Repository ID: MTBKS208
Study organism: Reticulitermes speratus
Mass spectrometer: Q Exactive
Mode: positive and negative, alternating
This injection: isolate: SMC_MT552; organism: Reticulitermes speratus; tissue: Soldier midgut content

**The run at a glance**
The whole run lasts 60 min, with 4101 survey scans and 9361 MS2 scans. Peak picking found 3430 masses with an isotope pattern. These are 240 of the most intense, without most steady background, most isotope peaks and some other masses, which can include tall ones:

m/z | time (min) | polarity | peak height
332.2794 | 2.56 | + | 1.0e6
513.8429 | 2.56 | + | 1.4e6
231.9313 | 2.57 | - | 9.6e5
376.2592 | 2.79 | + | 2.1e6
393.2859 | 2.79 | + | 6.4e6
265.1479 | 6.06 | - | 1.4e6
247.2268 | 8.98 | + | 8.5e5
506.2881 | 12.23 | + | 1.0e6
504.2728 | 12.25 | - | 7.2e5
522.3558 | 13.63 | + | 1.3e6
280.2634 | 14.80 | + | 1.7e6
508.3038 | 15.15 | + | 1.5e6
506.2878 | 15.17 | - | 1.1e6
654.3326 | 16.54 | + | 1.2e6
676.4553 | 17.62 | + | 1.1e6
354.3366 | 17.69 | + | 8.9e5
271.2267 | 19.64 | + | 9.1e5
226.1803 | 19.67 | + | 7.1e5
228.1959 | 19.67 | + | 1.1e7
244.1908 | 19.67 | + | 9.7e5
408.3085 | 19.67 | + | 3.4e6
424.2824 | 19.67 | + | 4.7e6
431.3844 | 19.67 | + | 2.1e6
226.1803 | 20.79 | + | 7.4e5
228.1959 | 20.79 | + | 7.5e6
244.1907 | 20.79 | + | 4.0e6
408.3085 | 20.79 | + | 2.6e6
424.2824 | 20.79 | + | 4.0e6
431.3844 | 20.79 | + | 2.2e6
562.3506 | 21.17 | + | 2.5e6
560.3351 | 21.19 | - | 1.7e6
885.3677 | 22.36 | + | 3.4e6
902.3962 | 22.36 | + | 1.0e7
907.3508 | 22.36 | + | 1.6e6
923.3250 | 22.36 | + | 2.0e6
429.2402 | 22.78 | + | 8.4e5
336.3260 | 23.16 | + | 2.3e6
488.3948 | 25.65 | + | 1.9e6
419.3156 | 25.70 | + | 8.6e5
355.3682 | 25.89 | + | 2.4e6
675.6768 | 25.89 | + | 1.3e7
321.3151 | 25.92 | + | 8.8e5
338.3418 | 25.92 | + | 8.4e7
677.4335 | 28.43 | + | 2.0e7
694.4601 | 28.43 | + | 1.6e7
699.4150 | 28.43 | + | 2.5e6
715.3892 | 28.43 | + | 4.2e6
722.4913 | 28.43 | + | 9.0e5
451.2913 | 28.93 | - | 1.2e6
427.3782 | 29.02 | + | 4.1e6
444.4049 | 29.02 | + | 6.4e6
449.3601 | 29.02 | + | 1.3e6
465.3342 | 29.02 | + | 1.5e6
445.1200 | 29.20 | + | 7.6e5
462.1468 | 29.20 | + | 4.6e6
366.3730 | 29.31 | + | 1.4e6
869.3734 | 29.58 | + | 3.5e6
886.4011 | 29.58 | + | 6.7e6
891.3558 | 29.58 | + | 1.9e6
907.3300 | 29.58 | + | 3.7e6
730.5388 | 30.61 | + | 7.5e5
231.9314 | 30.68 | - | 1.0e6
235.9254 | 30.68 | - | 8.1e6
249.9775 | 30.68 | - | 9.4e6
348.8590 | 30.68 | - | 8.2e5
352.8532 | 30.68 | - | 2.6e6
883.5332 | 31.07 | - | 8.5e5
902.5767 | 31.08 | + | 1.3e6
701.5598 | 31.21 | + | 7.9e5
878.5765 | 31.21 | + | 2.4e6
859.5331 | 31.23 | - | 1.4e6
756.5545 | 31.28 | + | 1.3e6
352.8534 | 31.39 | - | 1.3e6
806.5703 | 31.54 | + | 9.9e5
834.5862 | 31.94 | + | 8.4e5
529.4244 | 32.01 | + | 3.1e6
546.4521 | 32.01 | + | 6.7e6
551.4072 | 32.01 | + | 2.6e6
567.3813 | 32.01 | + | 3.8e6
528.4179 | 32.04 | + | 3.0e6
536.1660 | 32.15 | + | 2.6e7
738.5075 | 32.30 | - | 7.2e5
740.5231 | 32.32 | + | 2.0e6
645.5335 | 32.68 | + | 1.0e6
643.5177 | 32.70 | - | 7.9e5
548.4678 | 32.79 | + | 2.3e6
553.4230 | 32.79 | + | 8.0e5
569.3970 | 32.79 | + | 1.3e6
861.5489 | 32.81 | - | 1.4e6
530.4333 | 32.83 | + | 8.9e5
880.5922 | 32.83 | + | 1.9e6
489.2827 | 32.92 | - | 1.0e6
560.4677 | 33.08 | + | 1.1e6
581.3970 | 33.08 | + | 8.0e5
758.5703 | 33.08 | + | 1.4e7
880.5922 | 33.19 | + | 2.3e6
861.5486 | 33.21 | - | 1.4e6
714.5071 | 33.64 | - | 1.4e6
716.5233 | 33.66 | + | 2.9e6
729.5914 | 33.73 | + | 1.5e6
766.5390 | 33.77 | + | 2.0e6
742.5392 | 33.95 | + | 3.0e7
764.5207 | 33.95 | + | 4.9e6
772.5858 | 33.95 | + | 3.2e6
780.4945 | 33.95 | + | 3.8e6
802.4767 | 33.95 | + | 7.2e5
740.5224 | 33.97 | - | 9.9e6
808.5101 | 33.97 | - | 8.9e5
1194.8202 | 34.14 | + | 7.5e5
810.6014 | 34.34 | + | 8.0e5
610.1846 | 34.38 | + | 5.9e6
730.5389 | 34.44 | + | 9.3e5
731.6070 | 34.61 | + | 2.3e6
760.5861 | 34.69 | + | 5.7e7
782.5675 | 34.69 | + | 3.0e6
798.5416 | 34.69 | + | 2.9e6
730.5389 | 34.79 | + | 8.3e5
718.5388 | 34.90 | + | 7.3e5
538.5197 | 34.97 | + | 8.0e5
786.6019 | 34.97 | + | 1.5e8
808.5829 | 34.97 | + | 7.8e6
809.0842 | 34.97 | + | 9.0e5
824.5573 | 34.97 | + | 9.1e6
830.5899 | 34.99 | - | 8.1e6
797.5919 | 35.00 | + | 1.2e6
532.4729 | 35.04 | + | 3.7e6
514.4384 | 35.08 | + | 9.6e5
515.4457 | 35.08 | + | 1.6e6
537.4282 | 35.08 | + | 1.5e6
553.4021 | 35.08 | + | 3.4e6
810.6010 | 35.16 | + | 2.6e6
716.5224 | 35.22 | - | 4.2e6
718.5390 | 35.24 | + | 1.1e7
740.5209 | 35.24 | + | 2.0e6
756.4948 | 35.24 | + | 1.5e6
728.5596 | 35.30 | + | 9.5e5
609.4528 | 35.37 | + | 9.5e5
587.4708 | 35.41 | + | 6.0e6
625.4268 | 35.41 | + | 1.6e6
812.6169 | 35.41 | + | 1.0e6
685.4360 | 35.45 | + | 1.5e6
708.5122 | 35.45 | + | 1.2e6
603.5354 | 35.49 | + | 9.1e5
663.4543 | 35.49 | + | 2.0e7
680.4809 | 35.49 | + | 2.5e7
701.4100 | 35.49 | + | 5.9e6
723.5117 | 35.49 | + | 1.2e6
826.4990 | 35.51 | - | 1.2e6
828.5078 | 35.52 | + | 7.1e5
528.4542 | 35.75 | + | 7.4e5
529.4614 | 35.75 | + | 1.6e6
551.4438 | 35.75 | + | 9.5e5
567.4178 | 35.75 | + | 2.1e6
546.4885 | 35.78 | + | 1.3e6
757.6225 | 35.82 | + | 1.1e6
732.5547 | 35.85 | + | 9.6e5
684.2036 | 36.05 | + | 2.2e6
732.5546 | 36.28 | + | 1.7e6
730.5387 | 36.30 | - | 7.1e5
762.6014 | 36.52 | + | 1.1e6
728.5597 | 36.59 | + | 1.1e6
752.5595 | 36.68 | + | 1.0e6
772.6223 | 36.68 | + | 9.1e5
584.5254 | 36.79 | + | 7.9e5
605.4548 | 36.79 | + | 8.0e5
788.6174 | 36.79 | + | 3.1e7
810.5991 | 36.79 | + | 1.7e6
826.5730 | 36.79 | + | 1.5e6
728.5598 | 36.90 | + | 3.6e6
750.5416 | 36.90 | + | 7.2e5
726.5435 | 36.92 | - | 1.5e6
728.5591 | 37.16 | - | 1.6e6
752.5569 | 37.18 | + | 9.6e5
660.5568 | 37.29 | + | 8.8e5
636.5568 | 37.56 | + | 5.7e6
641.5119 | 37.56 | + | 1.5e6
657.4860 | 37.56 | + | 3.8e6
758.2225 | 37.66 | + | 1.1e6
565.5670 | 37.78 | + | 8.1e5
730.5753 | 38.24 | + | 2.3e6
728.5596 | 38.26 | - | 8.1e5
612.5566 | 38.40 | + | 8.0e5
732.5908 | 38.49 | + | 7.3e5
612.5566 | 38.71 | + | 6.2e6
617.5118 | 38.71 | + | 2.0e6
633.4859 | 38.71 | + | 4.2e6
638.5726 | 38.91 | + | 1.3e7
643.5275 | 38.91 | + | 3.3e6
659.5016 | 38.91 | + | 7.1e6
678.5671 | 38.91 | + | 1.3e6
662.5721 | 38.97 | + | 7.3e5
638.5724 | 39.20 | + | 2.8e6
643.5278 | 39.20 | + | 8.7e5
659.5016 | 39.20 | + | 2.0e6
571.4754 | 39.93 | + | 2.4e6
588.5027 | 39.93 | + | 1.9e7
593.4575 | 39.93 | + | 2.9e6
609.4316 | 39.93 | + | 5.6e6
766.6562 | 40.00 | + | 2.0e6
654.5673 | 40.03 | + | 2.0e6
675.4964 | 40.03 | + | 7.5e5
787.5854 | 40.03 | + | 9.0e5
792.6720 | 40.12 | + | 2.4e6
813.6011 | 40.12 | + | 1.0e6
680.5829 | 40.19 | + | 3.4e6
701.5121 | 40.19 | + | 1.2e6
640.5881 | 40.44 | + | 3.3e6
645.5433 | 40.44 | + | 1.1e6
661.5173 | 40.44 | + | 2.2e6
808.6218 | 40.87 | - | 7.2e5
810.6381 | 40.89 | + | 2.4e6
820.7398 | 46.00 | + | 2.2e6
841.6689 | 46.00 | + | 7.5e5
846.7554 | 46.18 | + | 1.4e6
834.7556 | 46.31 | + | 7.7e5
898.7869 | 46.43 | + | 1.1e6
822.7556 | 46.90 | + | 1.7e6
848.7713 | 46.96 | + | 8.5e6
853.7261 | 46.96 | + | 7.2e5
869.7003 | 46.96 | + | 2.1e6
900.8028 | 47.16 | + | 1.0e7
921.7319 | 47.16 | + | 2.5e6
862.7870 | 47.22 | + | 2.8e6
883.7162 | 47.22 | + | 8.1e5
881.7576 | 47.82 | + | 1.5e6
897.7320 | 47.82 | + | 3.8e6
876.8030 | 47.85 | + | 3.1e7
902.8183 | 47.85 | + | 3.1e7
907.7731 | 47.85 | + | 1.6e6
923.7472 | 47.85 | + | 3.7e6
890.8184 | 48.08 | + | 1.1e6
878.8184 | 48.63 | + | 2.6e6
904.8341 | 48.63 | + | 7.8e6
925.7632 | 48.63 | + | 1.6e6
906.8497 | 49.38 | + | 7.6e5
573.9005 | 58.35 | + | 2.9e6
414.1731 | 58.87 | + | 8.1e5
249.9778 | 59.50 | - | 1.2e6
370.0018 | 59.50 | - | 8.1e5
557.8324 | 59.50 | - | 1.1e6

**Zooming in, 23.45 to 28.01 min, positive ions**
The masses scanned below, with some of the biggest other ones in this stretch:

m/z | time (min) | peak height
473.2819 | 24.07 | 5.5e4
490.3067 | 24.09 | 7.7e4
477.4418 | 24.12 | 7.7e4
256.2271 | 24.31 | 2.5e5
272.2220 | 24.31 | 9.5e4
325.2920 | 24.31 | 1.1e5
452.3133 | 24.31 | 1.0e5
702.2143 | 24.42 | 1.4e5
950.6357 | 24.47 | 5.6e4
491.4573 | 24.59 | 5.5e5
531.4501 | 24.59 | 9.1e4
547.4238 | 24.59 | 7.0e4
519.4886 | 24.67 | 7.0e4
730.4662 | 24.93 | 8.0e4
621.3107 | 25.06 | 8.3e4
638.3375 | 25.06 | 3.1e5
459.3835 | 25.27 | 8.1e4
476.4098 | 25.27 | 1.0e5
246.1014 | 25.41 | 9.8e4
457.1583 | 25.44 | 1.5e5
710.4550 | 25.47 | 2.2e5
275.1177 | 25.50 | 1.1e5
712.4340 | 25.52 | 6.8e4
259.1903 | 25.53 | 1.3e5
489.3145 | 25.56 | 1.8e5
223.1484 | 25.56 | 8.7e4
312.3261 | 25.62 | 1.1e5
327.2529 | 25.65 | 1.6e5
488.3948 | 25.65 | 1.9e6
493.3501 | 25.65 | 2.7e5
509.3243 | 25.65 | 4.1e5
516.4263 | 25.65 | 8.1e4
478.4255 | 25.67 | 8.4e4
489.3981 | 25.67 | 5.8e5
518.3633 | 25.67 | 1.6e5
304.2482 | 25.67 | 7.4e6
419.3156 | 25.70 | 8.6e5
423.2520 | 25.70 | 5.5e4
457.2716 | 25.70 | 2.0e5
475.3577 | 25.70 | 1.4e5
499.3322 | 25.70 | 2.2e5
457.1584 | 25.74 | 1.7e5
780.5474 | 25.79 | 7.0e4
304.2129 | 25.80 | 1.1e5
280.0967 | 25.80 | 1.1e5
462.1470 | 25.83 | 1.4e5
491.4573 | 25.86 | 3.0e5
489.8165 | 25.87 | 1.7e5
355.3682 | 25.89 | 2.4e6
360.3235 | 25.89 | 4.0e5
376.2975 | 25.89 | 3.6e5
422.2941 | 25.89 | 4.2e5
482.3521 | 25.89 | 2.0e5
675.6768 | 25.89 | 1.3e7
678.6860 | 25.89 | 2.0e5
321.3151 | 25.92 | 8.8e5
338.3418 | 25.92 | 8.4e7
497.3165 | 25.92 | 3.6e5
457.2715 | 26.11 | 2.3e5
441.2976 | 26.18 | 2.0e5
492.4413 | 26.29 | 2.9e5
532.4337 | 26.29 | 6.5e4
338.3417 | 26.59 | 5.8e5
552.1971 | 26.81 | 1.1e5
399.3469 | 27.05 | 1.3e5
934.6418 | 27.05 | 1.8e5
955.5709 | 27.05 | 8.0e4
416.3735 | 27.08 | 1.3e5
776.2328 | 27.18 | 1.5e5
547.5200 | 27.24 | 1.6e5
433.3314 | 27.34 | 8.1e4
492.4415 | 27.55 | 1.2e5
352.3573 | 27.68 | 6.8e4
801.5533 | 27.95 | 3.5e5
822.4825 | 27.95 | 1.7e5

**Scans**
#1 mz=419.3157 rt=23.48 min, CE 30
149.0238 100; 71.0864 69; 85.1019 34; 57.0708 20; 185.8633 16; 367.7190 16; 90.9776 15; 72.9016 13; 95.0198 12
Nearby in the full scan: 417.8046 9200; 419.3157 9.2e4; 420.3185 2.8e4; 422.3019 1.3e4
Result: C26H43O4+; most likely C26H42O4 as [M+H]+. No structure assigned. Class: Benzene and substituted derivatives.
Annotated peaks:
  57.0708 C4H9+
  71.0864 C5H11+
  85.1019 C6H13+
  149.0238 C8H5O3+

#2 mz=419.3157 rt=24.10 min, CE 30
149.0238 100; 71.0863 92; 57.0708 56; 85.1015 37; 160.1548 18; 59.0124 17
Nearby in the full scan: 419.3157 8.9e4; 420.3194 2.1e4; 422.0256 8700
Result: C26H43O4+; most likely C26H42O4 as [M+H]+. No structure assigned. Class: Benzene and substituted derivatives.
Annotated peaks:
  57.0708 C4H9+
  59.0124 C2H3O2+
  71.0863 C5H11+
  85.1015 C6H13+
  149.0238 C8H5O3+

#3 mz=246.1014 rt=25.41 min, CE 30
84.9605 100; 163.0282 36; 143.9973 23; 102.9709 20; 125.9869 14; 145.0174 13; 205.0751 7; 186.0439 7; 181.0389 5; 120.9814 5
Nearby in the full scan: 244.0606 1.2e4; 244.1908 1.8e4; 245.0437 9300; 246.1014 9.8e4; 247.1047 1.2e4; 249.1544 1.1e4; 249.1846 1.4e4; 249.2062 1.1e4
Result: Reads as calcium adduct ion (CaC9H20NO4+).

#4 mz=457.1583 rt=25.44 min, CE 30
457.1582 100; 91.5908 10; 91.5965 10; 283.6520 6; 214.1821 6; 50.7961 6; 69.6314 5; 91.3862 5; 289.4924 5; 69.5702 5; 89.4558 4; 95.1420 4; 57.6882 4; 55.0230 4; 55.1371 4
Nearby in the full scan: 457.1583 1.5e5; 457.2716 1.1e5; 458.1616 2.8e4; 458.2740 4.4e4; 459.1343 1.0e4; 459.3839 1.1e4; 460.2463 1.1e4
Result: Ion formula C21H26N2NaO8+; adduct and structure open. This ion alone may not settle the call.

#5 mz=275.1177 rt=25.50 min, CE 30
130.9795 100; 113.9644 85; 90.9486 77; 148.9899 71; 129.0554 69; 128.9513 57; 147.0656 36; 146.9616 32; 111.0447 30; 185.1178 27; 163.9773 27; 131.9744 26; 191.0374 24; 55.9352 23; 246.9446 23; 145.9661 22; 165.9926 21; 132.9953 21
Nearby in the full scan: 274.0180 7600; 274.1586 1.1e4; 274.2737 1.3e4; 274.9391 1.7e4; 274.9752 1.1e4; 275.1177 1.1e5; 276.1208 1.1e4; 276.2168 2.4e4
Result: Reads as iron adduct ion (FeC11H25NO3+).

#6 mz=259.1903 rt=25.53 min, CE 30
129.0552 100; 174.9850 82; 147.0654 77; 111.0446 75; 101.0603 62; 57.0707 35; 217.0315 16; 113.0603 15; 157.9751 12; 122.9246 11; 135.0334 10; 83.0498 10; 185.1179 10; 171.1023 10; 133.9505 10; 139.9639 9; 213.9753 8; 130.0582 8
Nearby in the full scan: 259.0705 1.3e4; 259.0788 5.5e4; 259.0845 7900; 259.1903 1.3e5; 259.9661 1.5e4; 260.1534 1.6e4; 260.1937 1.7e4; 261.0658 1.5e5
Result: Tentatively dibutyladipate, CCCCOC(=O)CCCCC(=O)OCCCC (C14H26O4, [M+H]+). Class: Fatty Acyls.
Annotated peaks:
  57.0707 C4H9+
  83.0498 C5H7O+ loss of C9H20O3
  101.0603 C5H9O2+ loss of C9H18O2
  111.0446 C6H7O2+
  113.0603 C6H9O2+ loss of C8H18O2
  129.0552 C6H9O3+ loss of C8H18O
  147.0654 C6H11O4+ loss of C8H16
  171.1023 C9H15O3+ loss of C5H12O
  185.1179 C10H17O3+ loss of C4H10O
Candidates for C14H26O4 [M+H]+, with the chance of each:
  dibutyladipate, CCCCOC(=O)CCCCC(=O)OCCCC 0.55
  Diisobutyl adipate, CC(C)COC(=O)CCCCC(=O)OCC(C)C 0.19
  none of these 0.26

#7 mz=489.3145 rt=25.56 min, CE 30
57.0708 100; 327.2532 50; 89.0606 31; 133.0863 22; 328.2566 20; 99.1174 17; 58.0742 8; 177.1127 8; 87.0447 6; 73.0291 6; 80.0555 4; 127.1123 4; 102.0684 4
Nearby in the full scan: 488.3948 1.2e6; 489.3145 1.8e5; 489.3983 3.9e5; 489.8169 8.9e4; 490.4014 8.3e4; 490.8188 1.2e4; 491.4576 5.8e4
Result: No confident match or formula. The spectrum may be mixed.

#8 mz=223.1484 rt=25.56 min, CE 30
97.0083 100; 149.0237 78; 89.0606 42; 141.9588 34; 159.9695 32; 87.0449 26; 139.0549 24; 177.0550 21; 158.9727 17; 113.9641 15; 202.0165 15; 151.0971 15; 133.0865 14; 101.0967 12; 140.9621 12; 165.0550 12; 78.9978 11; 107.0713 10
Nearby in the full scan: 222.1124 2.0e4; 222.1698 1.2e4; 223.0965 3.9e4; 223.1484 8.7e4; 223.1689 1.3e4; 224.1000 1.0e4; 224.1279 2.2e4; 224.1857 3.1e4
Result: Unassigned.

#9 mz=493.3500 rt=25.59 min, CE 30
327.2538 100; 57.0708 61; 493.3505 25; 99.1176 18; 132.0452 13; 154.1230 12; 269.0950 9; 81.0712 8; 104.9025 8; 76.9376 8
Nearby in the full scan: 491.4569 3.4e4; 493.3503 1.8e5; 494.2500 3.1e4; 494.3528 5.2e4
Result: Ion formula probably C27H50NaO6+.
Annotated peaks:
  57.0708 C4H9+
  99.1176 C7H15+
  327.2538 C19H35O4+ loss of C8H15NaO2
  493.3505 precursor

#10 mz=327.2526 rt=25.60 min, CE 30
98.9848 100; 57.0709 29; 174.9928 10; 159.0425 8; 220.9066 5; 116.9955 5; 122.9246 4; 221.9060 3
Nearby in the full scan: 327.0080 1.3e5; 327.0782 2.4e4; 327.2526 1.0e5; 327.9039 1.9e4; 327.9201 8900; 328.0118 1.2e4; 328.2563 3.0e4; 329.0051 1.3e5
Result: Elutes with scan 9, whose fragments include this mass, so it may be a piece broken off in the ion source. From this scan alone: Ion formula C19H35O4+; adduct and structure open. May be an in-source fragment. Some main peaks are unassigned, so the spectrum may be mixed. The spectrum may be mixed.

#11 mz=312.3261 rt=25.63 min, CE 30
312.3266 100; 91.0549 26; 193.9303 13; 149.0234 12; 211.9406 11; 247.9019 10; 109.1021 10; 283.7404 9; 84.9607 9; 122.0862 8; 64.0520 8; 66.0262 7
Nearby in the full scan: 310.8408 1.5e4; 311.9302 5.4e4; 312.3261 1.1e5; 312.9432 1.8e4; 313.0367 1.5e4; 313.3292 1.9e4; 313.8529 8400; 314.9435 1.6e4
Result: Ion formula probably C20H42NO+. This scan alone may not settle the call.

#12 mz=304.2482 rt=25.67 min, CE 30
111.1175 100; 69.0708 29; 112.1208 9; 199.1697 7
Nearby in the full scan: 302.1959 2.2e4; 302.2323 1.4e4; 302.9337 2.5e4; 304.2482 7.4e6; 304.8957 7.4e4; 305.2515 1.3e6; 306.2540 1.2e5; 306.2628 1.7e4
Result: [M+NH4]+ of C16H30O4, probably 2,2,4-Trimethyl-1,3-pentadienol diisobutyrate, CC(C)C(=O)OCC(C)(C)C(OC(=O)C(C)C)C(C)C. Class: Carboxylic acids and derivatives.
Annotated peaks:
  69.0708 C5H9+
  111.1175 C8H15+ loss of C8H19NO4
  199.1697 C12H23O2+ loss of C4H11NO2
Candidates for C16H30O4 [M+NH4]+, with the chance of each:
  2,2,4-Trimethyl-1,3-pentadienol diisobutyrate, CC(C)C(=O)OCC(C)(C)C(OC(=O)C(C)C)C(C)C 0.87
  (3-butanoyloxy-2,2,4-trimethylpentyl) butanoate, CCCC(=O)OCC(C)(C)C(OC(=O)CCC)C(C)C 0.04
  none of these 0.09

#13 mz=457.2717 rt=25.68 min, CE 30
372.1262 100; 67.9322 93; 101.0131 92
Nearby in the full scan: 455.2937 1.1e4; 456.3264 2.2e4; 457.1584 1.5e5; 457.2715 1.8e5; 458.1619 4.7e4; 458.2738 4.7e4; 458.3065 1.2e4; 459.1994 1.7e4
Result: This mass peaks at the same time as that of scan 1, and the two masses fit one molecule, C26H42O4, as [M+H]+ there and [M+K]+ here. So this ion is probably C26H42KO4+.

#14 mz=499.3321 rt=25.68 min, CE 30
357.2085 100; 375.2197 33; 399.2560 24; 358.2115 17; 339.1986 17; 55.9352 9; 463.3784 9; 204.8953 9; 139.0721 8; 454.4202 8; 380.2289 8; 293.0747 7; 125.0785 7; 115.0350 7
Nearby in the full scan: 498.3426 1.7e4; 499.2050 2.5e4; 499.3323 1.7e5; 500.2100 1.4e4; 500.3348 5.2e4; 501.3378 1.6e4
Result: Formula candidates: C25H47N4O4S+ 0.32.

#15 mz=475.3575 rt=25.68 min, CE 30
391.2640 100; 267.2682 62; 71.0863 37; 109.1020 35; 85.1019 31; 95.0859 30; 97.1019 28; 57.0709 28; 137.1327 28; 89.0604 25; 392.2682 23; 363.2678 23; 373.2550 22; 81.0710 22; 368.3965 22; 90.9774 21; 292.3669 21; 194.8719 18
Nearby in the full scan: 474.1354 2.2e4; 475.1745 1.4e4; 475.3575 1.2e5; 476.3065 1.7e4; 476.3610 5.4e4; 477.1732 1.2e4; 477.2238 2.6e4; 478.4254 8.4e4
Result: No annotation.

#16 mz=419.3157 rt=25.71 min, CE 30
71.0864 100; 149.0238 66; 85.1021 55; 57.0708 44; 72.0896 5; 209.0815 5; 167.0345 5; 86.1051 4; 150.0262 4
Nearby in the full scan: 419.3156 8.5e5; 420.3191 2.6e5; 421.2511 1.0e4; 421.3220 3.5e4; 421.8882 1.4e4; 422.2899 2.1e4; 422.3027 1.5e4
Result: C26H43O4+; most likely C26H42O4 as [M+H]+. No structure assigned. Class: Benzene and substituted derivatives.
Annotated peaks:
  57.0708 C4H9+
  71.0864 C5H11+
  85.1021 C6H13+
  149.0238 C8H5O3+
  167.0345 C8H7O4+
  209.0815 C11H13O4+

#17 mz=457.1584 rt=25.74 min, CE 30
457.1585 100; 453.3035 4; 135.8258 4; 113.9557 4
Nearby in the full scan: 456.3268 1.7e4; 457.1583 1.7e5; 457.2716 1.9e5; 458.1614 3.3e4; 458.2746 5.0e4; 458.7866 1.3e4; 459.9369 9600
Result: Ion formula C21H26N2NaO8+; adduct and structure open. This ion alone may not settle the call. The spectrum may be mixed.

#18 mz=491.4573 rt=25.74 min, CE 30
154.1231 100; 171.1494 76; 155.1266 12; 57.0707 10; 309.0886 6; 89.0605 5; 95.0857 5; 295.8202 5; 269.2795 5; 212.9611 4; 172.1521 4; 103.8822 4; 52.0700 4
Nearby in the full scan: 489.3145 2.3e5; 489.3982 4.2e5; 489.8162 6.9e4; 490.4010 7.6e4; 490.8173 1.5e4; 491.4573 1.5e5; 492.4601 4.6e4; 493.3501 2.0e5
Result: C31H59N2O2+; most likely C31H58N2O2 as [M+H]+. No structure assigned.
Annotated peaks:
  57.0707 C4H9+
  95.0857 C7H11+
  154.1231 C9H16NO+
  171.1494 C9H19N2O+

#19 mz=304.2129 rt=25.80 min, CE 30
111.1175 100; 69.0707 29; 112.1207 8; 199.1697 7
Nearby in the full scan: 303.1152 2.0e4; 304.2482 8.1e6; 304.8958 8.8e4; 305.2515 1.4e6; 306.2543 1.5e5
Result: Not annotated. The spectrum may be mixed.

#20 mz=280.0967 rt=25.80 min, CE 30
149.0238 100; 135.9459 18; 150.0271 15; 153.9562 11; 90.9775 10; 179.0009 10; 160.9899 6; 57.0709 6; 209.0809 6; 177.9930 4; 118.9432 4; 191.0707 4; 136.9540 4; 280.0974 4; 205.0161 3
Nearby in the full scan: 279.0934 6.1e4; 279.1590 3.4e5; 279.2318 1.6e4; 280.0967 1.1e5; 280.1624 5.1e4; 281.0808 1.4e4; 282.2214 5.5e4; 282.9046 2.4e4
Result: Formula candidates: C17H14NO3+ 0.51. Top candidate: [M+H]+ of C17H13NO3. If C17H14NO3+: peaks explained: 191.0707 C11H11O3+, 149.0238 C8H5O3+.

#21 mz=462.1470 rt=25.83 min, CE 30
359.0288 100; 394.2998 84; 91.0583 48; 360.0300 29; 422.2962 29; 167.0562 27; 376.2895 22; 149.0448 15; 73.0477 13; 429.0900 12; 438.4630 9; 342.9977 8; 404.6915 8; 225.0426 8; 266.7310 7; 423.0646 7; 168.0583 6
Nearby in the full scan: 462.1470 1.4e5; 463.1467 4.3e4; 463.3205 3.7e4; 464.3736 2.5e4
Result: Likely siloxane background ion.

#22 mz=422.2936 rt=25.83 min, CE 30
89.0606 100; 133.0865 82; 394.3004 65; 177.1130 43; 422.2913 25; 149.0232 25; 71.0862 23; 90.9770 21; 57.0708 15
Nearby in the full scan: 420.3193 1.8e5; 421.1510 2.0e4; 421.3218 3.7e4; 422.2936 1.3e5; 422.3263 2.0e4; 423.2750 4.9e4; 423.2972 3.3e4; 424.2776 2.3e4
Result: Mass differences fit CO to 394.3004.

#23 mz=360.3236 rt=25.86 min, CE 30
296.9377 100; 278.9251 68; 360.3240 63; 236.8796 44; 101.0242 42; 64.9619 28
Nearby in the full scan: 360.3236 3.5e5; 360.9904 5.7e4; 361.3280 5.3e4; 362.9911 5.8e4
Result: Ion formula C22H43NNaO+; adduct and structure open. This ion alone may not settle the call. Some main peaks are unassigned, so the spectrum may be mixed.

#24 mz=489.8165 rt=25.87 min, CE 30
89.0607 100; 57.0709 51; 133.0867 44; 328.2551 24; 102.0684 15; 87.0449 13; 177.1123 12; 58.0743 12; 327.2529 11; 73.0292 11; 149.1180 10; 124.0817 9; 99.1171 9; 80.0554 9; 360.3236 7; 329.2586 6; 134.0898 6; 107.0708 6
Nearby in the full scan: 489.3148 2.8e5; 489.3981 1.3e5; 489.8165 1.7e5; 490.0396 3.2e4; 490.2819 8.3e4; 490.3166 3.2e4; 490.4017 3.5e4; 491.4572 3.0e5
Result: Unknown. The spectrum may be mixed.

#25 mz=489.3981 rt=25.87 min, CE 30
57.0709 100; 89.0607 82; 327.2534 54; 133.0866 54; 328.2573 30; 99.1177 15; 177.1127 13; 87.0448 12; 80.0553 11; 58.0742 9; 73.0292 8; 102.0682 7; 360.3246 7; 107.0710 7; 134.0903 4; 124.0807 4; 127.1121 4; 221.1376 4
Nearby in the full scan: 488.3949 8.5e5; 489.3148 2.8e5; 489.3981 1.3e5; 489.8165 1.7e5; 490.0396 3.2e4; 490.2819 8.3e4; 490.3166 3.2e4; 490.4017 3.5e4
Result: Unknown. The spectrum may be mixed.

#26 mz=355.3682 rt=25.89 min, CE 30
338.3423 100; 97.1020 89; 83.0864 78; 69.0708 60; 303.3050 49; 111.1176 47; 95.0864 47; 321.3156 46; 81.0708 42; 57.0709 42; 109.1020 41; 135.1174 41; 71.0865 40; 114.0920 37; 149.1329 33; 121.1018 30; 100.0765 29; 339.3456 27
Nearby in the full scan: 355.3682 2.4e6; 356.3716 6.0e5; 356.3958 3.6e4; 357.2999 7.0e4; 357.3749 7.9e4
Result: Comes out with scan 23, and together they fit one molecule, C22H43NO, as [M+Na]+ there and [M+NH4]+ here. Tentatively the lipid FA 22:1 amide (C22H43NO, [M+NH4]+).
Annotated peaks:
  57.0709 C4H9+
  69.0708 C5H9+
  71.0865 C5H11+
  81.0708 C6H9+
  83.0864 C6H11+
  95.0864 C7H11+
  97.1020 C7H13+
  100.0765 C5H10NO+
  109.1020 C8H13+
  111.1176 C8H15+
  114.0920 C6H12NO+
  121.1018 C9H13+
  135.1174 C10H15+
  149.1329 C11H17+
  338.3423 C22H44NO+ loss of NH3

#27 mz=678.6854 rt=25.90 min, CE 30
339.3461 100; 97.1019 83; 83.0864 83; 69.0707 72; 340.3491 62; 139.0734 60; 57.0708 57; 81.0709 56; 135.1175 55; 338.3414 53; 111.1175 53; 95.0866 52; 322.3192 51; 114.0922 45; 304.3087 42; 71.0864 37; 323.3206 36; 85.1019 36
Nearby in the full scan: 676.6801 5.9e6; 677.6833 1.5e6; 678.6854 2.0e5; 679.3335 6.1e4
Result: No confident match or formula.

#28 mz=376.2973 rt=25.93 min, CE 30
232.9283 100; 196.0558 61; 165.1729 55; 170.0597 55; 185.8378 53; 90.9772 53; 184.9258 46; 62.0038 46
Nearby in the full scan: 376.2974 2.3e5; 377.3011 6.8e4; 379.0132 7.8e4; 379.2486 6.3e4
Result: Elutes with scan 26, and the two masses fit one molecule, C22H43NO, as [M+NH4]+ there and [M+K]+ here. The ion is then C22H43KNO+.

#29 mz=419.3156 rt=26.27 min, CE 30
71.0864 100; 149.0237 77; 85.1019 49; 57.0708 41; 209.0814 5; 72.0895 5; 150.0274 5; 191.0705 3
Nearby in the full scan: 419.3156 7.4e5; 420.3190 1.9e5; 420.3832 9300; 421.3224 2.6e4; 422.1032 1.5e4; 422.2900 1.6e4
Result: C26H43O4+; most likely C26H42O4 as [M+H]+. No structure assigned. Class: Benzene and substituted derivatives.
Annotated peaks:
  57.0708 C4H9+
  71.0864 C5H11+
  85.1019 C6H13+
  149.0237 C8H5O3+
  209.0814 C11H13O4+

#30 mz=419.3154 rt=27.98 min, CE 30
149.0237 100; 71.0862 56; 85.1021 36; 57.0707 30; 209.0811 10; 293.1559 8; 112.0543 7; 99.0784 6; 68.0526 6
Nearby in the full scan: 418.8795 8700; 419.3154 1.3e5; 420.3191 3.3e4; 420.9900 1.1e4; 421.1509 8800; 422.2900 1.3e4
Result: C26H43O4+; most likely C26H42O4 as [M+H]+. No structure assigned.
Annotated peaks:
  57.0707 C4H9+
  71.0862 C5H11+
  85.1021 C6H13+
  149.0237 C8H5O3+
  209.0811 C11H13O4+

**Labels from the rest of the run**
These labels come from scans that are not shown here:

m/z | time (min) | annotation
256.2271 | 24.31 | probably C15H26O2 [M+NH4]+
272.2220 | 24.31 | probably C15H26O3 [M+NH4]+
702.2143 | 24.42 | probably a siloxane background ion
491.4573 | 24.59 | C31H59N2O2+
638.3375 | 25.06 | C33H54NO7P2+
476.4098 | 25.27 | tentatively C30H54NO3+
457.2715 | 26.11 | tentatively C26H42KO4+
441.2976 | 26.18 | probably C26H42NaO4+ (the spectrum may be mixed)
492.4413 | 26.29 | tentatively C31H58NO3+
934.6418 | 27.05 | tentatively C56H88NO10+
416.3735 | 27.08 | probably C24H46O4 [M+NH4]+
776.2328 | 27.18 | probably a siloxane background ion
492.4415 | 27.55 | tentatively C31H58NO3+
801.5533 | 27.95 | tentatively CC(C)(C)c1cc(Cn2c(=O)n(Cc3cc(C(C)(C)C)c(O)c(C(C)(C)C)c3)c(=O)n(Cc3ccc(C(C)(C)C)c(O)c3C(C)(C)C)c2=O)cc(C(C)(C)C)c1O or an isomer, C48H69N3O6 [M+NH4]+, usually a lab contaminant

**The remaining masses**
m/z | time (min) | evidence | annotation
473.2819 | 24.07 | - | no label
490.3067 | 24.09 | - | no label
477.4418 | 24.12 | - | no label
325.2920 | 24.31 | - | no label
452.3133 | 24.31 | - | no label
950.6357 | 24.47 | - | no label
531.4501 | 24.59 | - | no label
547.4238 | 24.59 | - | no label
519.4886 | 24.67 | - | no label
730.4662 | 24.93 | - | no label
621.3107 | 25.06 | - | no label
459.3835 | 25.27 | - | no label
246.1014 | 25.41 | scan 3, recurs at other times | probably a calcium adduct ion (perhaps background, or a peak's tail)
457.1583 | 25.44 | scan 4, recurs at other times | probably C21H26N2NaO8+ (perhaps background, or a peak's tail)
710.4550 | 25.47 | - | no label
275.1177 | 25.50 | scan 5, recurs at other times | probably an iron adduct ion (perhaps background, or a peak's tail)
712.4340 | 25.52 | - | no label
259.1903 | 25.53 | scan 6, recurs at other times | tentatively dibutyladipate, C14H26O4 [M+H]+, usually a lab contaminant (perhaps background, or a peak's tail)
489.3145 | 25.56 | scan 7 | no label
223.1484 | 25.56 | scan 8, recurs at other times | no label (perhaps background, or a peak's tail)
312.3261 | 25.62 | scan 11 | tentatively C20H42NO+
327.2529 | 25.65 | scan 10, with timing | C19H35O4+, probably an in-source fragment of the molecule that gives 493.3501 (tentatively C27H50O6)
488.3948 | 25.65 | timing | probably [M+NH4]+ of the molecule that gives 493.3501 (tentatively C27H50O6)
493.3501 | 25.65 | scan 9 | tentatively C27H50NaO6+, which with 488.3948, 509.3243 and 327.2529 fits [M+Na]+ of C27H50O6
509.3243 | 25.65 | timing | probably [M+K]+ of the molecule that gives 493.3501 (tentatively C27H50O6)
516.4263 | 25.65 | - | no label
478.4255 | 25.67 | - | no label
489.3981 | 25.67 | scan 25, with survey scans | probably an isotope peak of 488.3948
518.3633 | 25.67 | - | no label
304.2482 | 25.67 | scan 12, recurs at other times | likely 2,2,4-Trimethyl-1,3-pentadienol diisobutyrate, C16H30O4 [M+NH4]+, usually a lab contaminant (perhaps background, or a peak's tail)
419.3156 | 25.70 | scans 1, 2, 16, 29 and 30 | probably C26H42O4 [M+H]+
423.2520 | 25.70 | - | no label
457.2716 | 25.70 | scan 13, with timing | probably [M+K]+ of the molecule that gives 419.3156 (C26H42O4)
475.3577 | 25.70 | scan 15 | no label
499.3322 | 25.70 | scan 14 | no label
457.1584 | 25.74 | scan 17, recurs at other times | probably C21H26N2NaO8+ (the spectrum may be mixed) (perhaps background, or a peak's tail)
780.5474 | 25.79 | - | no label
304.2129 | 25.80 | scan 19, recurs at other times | no label (perhaps background, or a peak's tail)
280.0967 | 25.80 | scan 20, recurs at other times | no label (perhaps background, or a peak's tail)
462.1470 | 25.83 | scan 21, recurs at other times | probably a siloxane background ion (perhaps background, or a peak's tail)
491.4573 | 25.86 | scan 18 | probably C31H58N2O2 [M+H]+
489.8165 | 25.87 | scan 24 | no label
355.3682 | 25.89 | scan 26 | tentatively FA 22:1 amide, C22H43NO [M+NH4]+, usually a lab contaminant
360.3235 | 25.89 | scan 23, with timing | probably [M+Na]+ of the molecule that gives 355.3682 (tentatively FA 22:1 amide), usually a lab contaminant
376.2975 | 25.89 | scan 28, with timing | probably [M+K]+ of the molecule that gives 355.3682 (tentatively FA 22:1 amide), usually a lab contaminant
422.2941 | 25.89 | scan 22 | no label
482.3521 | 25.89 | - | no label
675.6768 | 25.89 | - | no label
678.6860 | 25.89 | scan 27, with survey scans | probably an isotope peak of 675.6768
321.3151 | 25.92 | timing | probably [M+H-NH3]+ of the molecule that gives 355.3682 (tentatively FA 22:1 amide), usually a lab contaminant
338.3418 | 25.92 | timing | probably [M+H]+ of the molecule that gives 355.3682 (tentatively FA 22:1 amide), usually a lab contaminant
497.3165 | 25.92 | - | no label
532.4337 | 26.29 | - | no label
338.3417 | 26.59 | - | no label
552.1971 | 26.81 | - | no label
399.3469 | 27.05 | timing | probably [M+H]+ of the molecule that gives 416.3735 (C24H46O4)
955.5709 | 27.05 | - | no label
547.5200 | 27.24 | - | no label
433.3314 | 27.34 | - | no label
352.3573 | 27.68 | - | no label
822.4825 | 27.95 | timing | probably [M+K]+ of the molecule that gives 801.5533 (C48H69N3O6), usually a lab contaminant

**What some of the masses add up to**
- At 25.65 min, 4 masses probably come from one molecule, C27H50O6: 493.3501 [M+Na]+, 488.3948 [M+NH4]+, 509.3243 [M+K]+ and 327.2529 fragment.
- At 25.70 min, 2 masses probably come from one molecule, C26H42O4: 419.3156 [M+H]+ and 457.2716 [M+K]+.
- At 25.89 min, 5 masses probably come from one molecule, tentatively FA 22:1 amide (C22H43NO), usually a lab contaminant: 355.3682 [M+NH4]+, 338.3418 [M+H]+, 360.3235 [M+Na]+, 376.2975 [M+K]+ and 321.3151 [M+H-NH3]+.
- At 27.08 min, 2 masses probably come from one molecule, C24H46O4: 416.3735 [M+NH4]+ and 399.3469 [M+H]+.
- At 27.95 min, 2 masses probably come from one molecule, tentatively CC(C)(C)c1cc(Cn2c(=O)n(Cc3cc(C(C)(C)C)c(O)c(C(C)(C)C)c3)c(=O)n(Cc3ccc(C(C)(C)C)c(O)c3C(C)(C)C)c2=O)cc(C(C)(C)C)c1O or an isomer (C48H69N3O6), usually a lab contaminant: 801.5533 [M+NH4]+ and 822.4825 [M+K]+.